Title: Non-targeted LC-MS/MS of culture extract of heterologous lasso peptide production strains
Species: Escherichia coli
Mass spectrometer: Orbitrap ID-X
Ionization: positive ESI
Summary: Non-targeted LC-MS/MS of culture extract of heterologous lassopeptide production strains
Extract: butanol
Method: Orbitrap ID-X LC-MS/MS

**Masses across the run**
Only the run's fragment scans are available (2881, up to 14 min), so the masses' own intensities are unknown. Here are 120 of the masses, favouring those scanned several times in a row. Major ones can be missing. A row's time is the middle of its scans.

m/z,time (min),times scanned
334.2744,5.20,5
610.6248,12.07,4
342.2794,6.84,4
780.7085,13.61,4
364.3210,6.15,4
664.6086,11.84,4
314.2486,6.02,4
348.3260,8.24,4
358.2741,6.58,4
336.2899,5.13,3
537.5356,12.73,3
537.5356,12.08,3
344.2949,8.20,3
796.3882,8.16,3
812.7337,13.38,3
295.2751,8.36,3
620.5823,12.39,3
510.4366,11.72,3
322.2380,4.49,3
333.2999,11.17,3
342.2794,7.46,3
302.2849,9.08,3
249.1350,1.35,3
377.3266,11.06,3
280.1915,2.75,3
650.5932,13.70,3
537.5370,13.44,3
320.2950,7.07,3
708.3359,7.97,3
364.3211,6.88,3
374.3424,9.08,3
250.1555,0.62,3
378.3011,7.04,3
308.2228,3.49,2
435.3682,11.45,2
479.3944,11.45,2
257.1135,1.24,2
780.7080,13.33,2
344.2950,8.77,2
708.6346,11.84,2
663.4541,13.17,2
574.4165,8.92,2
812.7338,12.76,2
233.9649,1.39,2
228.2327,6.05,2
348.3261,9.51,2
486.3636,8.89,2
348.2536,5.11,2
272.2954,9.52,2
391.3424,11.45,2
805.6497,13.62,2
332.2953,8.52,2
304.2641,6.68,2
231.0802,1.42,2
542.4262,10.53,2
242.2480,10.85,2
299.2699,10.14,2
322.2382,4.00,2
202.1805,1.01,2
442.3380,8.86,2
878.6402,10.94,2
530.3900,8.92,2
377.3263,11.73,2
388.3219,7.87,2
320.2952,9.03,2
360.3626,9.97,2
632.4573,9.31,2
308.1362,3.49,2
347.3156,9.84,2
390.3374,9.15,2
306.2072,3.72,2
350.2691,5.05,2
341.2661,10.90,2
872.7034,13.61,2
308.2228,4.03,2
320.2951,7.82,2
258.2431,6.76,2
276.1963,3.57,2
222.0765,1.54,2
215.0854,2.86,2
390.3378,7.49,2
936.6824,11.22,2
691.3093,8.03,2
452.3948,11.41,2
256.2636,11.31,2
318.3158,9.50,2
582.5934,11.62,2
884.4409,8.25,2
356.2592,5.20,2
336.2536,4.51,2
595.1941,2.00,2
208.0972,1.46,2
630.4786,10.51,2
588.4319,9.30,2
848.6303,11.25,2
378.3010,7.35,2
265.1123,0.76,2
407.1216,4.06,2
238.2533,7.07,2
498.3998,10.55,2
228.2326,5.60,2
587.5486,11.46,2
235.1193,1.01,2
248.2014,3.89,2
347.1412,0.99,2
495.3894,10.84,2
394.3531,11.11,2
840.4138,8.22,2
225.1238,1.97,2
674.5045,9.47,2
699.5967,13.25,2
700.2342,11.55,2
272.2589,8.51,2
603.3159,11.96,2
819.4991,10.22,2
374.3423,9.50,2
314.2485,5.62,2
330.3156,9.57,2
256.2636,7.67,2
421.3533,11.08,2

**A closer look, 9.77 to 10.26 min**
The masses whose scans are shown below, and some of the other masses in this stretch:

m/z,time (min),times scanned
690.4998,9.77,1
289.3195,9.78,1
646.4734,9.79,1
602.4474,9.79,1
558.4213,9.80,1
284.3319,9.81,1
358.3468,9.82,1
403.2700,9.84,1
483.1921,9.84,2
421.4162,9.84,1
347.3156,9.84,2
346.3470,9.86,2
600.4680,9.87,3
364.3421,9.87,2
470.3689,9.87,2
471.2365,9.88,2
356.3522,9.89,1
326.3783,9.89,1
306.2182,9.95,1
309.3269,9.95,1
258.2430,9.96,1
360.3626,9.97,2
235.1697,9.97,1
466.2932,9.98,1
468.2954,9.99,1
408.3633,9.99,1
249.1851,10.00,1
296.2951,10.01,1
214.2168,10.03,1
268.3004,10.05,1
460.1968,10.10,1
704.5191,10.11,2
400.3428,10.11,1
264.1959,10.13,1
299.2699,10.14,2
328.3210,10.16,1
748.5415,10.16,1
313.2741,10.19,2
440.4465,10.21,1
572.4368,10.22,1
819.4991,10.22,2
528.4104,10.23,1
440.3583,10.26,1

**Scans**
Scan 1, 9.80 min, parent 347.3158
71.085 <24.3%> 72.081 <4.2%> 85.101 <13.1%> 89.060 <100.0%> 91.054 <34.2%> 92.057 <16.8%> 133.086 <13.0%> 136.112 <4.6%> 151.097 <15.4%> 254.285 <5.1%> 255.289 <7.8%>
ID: [M+H]+ of C20H42O4; a weak lead is 2-[2-(2-tetradecoxyethoxy)ethoxy]ethanol, CCCCCCCCCCCCCCOCCOCCOCCO or something close to it. (p = 0.52).
Chance of each structure for C20H42O4 [M+H]+:
- 2-[2-(2-tetradecoxyethoxy)ethoxy]ethanol, CCCCCCCCCCCCCCOCCOCCOCCO (0.38)
- something else (0.62)
Annotated peaks:
- 151.097: C6H15O4+ loss of C14H28
- 91.054: C7H7+
- 85.101: C6H13+
- 71.085: C5H11+

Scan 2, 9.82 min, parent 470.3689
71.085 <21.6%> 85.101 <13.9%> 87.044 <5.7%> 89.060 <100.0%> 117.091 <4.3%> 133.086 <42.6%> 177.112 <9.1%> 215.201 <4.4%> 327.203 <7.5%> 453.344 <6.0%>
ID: [M+NH4]+ of C23H48O8; best candidate, uncertain: CCCCCCCCCOCCOCCOCCOCCOCCOCCOCCO. (p = 0.62).
Chance of each structure for C23H48O8 [M+NH4]+:
- CCCCCCCCCOCCOCCOCCOCCOCCOCCOCCO (0.62)
- something else (0.38)
Annotated peaks:
- 215.201: C13H27O2+
- 177.112: C8H17O4+
- 133.086: C6H13O3+
- 117.091: C6H13O2+
- 89.060: C4H9O2+
- 87.044: C4H7O2+
- 85.101: C6H13+
- 71.085: C5H11+

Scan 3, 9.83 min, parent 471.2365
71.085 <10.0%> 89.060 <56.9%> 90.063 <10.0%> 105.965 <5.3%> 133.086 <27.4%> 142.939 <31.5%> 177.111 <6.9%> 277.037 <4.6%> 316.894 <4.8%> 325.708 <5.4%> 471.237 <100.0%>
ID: Fragments with one fitting formula: 133.086 C6H13O3+, 89.060 C4H9O2+, 71.085 C5H11+. Possible markers: 133.086 (polyethylene glycol unit), 89.060 (polyethylene glycol unit). No confident formula. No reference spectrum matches.

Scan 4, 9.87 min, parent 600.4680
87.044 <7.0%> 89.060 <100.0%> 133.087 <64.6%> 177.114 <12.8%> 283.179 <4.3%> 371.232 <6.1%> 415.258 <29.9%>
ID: Best ion formula, uncertain: C30H66NO10+. A better scan would help confirm this. (p = 0.51).
Chance of each structure for C30H62O10 [M+NH4]+:
- Polidocanol, CCCCCCCCCCCCOCCOCCOCCOCCOCCOCCOCCOCCOCCO (0.40)
- something else (0.60)
Annotated peaks:
- 177.114: C11H15NO+•
- 133.087: C6H13O3+
- 89.060: C4H9O2+
- 87.044: C4H7O2+

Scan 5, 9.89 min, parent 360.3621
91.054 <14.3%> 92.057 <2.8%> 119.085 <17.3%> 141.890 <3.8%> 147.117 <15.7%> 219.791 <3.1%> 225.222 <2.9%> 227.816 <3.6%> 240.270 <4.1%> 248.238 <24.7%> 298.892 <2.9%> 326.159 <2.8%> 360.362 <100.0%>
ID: Best ion formula, uncertain: C25H46N+. (p = 0.79).
Annotated peaks:
- 360.362: C25H46N+ precursor
- 248.238: C17H30N+ loss of C8H16
- 147.117: C11H15+
- 119.085: C9H11+
- 91.054: C7H7+

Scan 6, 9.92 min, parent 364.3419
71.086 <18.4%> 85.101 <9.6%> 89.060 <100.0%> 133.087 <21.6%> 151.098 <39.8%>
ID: Comes out with scan 1, and together they fit one molecule, C20H42O4, as [M+H]+ there and [M+NH4]+ here. [M+NH4]+ of C20H42O4; a weak lead is 2-[2-(2-tetradecoxyethoxy)ethoxy]ethanol, CCCCCCCCCCCCCCOCCOCCOCCO or something close to it. (p = 0.53).
Chance of each structure for C20H42O4 [M+NH4]+:
- 2-[2-(2-tetradecoxyethoxy)ethoxy]ethanol, CCCCCCCCCCCCCCOCCOCCOCCO (0.48)
- something else (0.52)
Annotated peaks:
- 85.101: C6H13+
- 71.086: C5H11+

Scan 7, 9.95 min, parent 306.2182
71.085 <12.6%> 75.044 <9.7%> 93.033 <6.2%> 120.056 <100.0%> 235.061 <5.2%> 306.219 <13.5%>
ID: C17H28N3O2+; most likely C17H27N3O2 as [M+H]+. No structure assigned. (p = 0.96).
Chance of each structure for C17H27N3O2 [M+H]+:
- CCCCC(CC)COCC(O)Cn1nnc2ccccc21 (in silico) (0.15)
- something else (0.85)
Annotated peaks:
- 306.219: C17H28N3O2+ precursor
- 120.056: C6H6N3+ loss of C11H22O2
- 93.033: C6H5O+
- 75.044: C3H7O2+
- 71.085: C5H11+

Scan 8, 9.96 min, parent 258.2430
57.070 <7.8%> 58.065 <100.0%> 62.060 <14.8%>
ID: C15H32NO2+; most likely C15H31NO2 as [M+H]+. No structure assigned. (p = 0.99). Class: Fatty Acyls.
Annotated peaks:
- 62.060: C2H8NO+ loss of C13H24O
- 58.065: C3H8N+
- 57.070: C4H9+

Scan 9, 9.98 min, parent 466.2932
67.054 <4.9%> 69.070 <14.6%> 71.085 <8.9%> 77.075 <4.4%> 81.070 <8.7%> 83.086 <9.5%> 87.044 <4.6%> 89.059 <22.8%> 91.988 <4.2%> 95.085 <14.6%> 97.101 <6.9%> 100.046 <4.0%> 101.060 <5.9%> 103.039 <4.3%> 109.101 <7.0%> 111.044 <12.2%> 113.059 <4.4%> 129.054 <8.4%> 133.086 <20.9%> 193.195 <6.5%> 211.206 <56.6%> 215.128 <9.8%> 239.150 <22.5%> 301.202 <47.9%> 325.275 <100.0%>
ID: lysophosphatidylethanolamine; LPE 17:1; C22H44NO7P; [M+H]+.
Annotated peaks:
- 215.128: C11H19O4+
- 211.206: C14H27O+
- 193.195: C14H25+
- 133.086: C6H13O3+
- 129.054: C6H9O3+
- 113.059: C6H9O2+
- 111.044: C6H7O2+
- 109.101: C8H13+
- 103.039: C4H7O3+
- 101.060: C5H9O2+
- 97.101: C7H13+
- 95.085: C7H11+
- 89.059: C4H9O2+
- 87.044: C4H7O2+
- 83.086: C6H11+
- 81.070: C6H9+
- 71.085: C5H11+
- 69.070: C5H9+
- 67.054: C5H7+

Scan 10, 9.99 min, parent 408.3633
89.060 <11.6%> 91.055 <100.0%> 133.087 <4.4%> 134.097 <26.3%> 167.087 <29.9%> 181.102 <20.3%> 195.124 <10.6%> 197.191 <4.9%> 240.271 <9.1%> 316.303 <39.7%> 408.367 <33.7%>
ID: Fragments with one fitting formula: 91.055 C7H7+, 89.060 C4H9O2+. Possible markers: 91.055 (benzyl or tropylium). No confident formula. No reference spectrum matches.

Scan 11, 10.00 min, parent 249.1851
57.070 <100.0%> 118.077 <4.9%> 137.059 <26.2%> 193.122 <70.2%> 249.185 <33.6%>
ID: Ion formula C16H25O2+; adduct and structure open. (p = 1.00).
Annotated peaks:
- 249.185: C16H25O2+ precursor
- 193.122: C12H17O2+ loss of C4H8
- 137.059: C8H9O2+ loss of C8H16
- 57.070: C4H9+ loss of C12H16O2

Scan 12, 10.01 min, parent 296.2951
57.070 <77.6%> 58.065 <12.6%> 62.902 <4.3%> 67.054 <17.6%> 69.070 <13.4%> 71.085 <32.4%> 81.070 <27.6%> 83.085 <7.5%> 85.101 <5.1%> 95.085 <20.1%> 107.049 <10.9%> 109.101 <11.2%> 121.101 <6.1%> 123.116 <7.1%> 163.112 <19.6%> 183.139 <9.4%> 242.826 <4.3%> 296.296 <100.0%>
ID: Ion formula C19H38NO+; adduct and structure open. (p = 0.99).
Annotated peaks:
- 296.296: C19H38NO+ precursor
- 123.116: C9H15+ loss of C10H23NO
- 121.101: C9H13+
- 109.101: C8H13+ loss of C11H25NO
- 95.085: C7H11+
- 85.101: C6H13+
- 83.085: C6H11+
- 81.070: C6H9+
- 71.085: C5H11+
- 69.070: C5H9+
- 67.054: C5H7+
- 58.065: C3H8N+
- 57.070: C4H9+

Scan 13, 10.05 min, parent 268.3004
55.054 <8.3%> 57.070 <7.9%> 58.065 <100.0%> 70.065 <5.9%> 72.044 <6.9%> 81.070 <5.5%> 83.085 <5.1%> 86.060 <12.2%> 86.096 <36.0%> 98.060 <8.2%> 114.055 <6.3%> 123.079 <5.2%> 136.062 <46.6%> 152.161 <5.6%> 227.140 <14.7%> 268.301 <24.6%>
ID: Ion formula C18H38N+; adduct and structure open. (p = 0.91).
Annotated peaks:
- 268.301: C18H38N+ precursor
- 86.096: C5H12N+ loss of C13H26
- 83.085: C6H11+ loss of C12H27N
- 81.070: C6H9+
- 70.065: C4H8N+ loss of C14H30
- 58.065: C3H8N+
- 57.070: C4H9+
- 55.054: C4H7+

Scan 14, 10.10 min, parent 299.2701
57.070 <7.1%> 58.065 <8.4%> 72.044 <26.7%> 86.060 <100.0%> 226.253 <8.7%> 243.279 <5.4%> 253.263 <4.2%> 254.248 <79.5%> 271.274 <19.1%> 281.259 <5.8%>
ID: Ion formula C17H35N2O2+; adduct and structure open. (p = 0.99).
Annotated peaks:
- 281.259: C17H33N2O+ loss of H2O
- 271.274: C16H35N2O+ loss of CO
- 254.248: C16H32NO+ loss of CH3NO
- 253.263: C16H33N2+ loss of CH2O2
- 243.279: C15H35N2+ loss of C2O2
- 226.253: C15H32N+ loss of C2H3NO2
- 86.060: C4H8NO+
- 72.044: C3H6NO+
- 58.065: C3H8N+
- 57.070: C4H9+

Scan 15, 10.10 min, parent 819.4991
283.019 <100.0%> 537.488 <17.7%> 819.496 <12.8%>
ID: Tentatively the lipid PI 31:0 (C40H77O13P, [M+Na]+). (p = 0.57).
Annotated peaks:
- 819.496: C40H77NaO13P+ precursor
- 537.488: C34H65O4+
- 283.019: C6H13NaO9P+

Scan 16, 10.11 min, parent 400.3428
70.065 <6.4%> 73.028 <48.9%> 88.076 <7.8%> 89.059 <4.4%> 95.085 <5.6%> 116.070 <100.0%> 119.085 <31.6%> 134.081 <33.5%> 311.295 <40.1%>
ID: Ion formula C23H46NO4+; adduct and structure open. (p = 1.00).
Annotated peaks:
- 134.081: C5H12NO3+
- 119.085: C9H11+
- 116.070: C5H10NO2+
- 95.085: C7H11+
- 88.076: C4H10NO+
- 73.028: C3H5O2+
- 70.065: C4H8N+

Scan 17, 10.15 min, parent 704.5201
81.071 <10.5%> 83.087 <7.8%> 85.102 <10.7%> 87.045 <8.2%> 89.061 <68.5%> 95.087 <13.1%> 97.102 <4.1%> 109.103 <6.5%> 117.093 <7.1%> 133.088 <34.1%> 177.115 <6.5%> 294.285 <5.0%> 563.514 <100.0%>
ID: C38H75NO8P+; most likely C38H74NO8P as [M+H]+. No structure assigned. (p = 0.78).
Chance of each structure for C38H74NO8P [M+H]+:
- CCCCCCCCCCCCCCCC(=O)OCC(COP(=O)(O)OCCN)OC(=O)CCCCCCCC1CC1CCCCCC (0.11)
- CCCCCCCCCCCCCCCC(=O)OC(COC(=O)CCCCCCCC1CC1CCCCCC)COP(=O)(O)OCCN (0.05)
- something else (0.84)
Annotated peaks:
- 563.514: C33H72O4P+ loss of C5H3NO4

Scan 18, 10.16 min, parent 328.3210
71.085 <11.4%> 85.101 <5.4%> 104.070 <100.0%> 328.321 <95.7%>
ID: Ion formula C20H42NO2+; adduct and structure open. (p = 0.99).
Chance of each structure for C20H41NO2 [M+H]+:
- carboxymethyl-hexadecyl-dimethylazanium, CCCCCCCCCCCCCCCC[N+](C)(C)CC(=O)[O-] (0.43)
- something else (0.57)
Annotated peaks:
- 328.321: C20H42NO2+ precursor
- 104.070: C4H10NO2+
- 85.101: C6H13+
- 71.085: C5H11+

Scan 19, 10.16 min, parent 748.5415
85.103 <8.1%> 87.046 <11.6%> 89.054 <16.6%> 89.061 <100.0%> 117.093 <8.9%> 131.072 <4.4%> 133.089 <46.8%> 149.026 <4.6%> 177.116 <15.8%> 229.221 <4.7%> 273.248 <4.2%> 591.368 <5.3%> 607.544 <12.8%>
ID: Best ion formula, uncertain: C36H78NO14+. A better scan would help confirm this. Much of the strong signal is not assigned to this ion.

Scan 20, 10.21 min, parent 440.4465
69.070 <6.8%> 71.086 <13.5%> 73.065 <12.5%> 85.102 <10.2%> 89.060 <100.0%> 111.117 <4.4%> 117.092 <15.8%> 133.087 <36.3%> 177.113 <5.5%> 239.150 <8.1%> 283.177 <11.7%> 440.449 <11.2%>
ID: Fragments with one fitting formula: 89.060 C4H9O2+, 85.102 C6H13+, 73.065 C4H9O+, 71.086 C5H11+, 69.070 C5H9+. Possible markers: 89.060 (polyethylene glycol unit). No confident formula. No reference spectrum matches.

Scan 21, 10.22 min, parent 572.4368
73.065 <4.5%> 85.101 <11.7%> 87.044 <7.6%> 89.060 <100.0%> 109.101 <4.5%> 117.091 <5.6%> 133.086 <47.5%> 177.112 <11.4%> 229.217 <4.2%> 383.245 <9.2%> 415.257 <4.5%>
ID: [M+NH4]+ of C28H58O10; a weak lead is CCCCCCCCCCOCCOCCOCCOCCOCCOCCOCCOCCOCCO or something close to it. (p = 0.51).
Annotated peaks:
- 229.217: C14H29O2+
- 177.112: C8H17O4+
- 133.086: C6H13O3+
- 117.091: C6H13O2+
- 109.101: C8H13+
- 89.060: C4H9O2+
- 87.044: C4H7O2+
- 85.101: C6H13+
- 73.065: C4H9O+

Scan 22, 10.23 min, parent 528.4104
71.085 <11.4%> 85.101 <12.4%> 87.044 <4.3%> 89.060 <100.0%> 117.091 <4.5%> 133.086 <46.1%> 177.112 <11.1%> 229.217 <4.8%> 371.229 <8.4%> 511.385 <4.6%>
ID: Likely CCCCCCCCCCOCCOCCOCCOCCOCCOCCOCCOCCO or a close isomer (C26H54O9, [M+NH4]+). (p = 0.70). Class: Organooxygen compounds.
Annotated peaks:
- 229.217: C14H29O2+
- 177.112: C8H17O4+
- 133.086: C6H13O3+
- 117.091: C6H13O2+
- 89.060: C4H9O2+
- 87.044: C4H7O2+
- 85.101: C6H13+
- 71.085: C5H11+

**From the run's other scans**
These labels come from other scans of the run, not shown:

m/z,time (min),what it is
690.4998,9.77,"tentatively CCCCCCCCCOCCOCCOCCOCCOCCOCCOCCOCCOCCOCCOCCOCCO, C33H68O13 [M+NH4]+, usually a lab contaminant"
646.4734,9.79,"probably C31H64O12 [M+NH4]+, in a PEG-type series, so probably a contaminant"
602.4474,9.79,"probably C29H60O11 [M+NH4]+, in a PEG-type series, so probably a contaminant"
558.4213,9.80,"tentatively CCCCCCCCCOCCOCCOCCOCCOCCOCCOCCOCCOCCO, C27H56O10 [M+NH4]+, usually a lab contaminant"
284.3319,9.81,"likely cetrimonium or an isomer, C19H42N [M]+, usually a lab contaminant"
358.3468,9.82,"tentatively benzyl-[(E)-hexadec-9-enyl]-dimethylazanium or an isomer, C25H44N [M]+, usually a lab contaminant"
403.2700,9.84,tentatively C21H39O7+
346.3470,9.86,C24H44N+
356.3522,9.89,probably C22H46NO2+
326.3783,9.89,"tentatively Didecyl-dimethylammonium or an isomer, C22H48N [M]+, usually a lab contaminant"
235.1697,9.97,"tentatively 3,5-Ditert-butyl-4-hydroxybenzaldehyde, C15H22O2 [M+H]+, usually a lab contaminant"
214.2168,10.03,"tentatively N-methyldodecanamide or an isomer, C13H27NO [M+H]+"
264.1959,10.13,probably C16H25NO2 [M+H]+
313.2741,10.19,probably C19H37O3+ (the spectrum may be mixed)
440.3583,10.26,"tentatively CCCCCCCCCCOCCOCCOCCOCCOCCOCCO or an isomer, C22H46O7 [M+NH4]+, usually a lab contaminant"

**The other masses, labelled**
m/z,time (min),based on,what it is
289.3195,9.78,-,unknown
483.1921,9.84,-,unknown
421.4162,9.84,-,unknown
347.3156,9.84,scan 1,"tentatively 2-[2-(2-tetradecoxyethoxy)ethoxy]ethanol or an isomer, C20H42O4 [M+H]+, usually a lab contaminant"
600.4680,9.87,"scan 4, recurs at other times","tentatively C30H66NO10+ (perhaps background, or a peak's tail)"
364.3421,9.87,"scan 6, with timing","probably [M+NH4]+ of the molecule that gives 347.3156 (tentatively 2-[2-(2-tetradecoxyethoxy)ethoxy]ethanol or an isomer), usually a lab contaminant"
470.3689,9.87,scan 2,"tentatively CCCCCCCCCOCCOCCOCCOCCOCCOCCOCCO, C23H48O8 [M+NH4]+, usually a lab contaminant"
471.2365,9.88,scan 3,unknown
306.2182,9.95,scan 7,probably C17H27N3O2 [M+H]+
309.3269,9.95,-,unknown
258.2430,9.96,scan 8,probably C15H31NO2 [M+H]+
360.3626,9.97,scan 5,tentatively C25H46N+
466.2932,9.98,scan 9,"LPE 17:1, C22H44NO7P [M+H]+"
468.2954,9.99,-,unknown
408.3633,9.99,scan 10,unknown
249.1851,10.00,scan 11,C16H25O2+
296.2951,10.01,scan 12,C19H38NO+
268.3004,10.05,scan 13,C18H38N+
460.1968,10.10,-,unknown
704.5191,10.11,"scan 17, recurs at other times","probably C38H74NO8P [M+H]+ (perhaps background, or a peak's tail)"
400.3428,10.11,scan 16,C23H46NO4+
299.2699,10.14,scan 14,C17H35N2O2+
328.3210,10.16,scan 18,C20H42NO2+
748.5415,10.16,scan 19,tentatively C36H78NO14+ (the spectrum may be mixed)
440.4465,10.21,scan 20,unknown
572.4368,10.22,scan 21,"tentatively CCCCCCCCCCOCCOCCOCCOCCOCCOCCOCCOCCOCCO or an isomer, C28H58O10 [M+NH4]+, usually a lab contaminant"
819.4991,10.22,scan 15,"tentatively PI 31:0, C40H77O13P [M+Na]+"
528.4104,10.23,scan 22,"likely CCCCCCCCCCOCCOCCOCCOCCOCCOCCOCCOCCO or an isomer, C26H54O9 [M+NH4]+, usually a lab contaminant"

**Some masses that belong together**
- At 9.84 min, 2 masses probably come from one molecule, tentatively 2-[2-(2-tetradecoxyethoxy)ethoxy]ethanol or an isomer (C20H42O4), usually a lab contaminant: 347.3156 [M+H]+ and 364.3421 [M+NH4]+.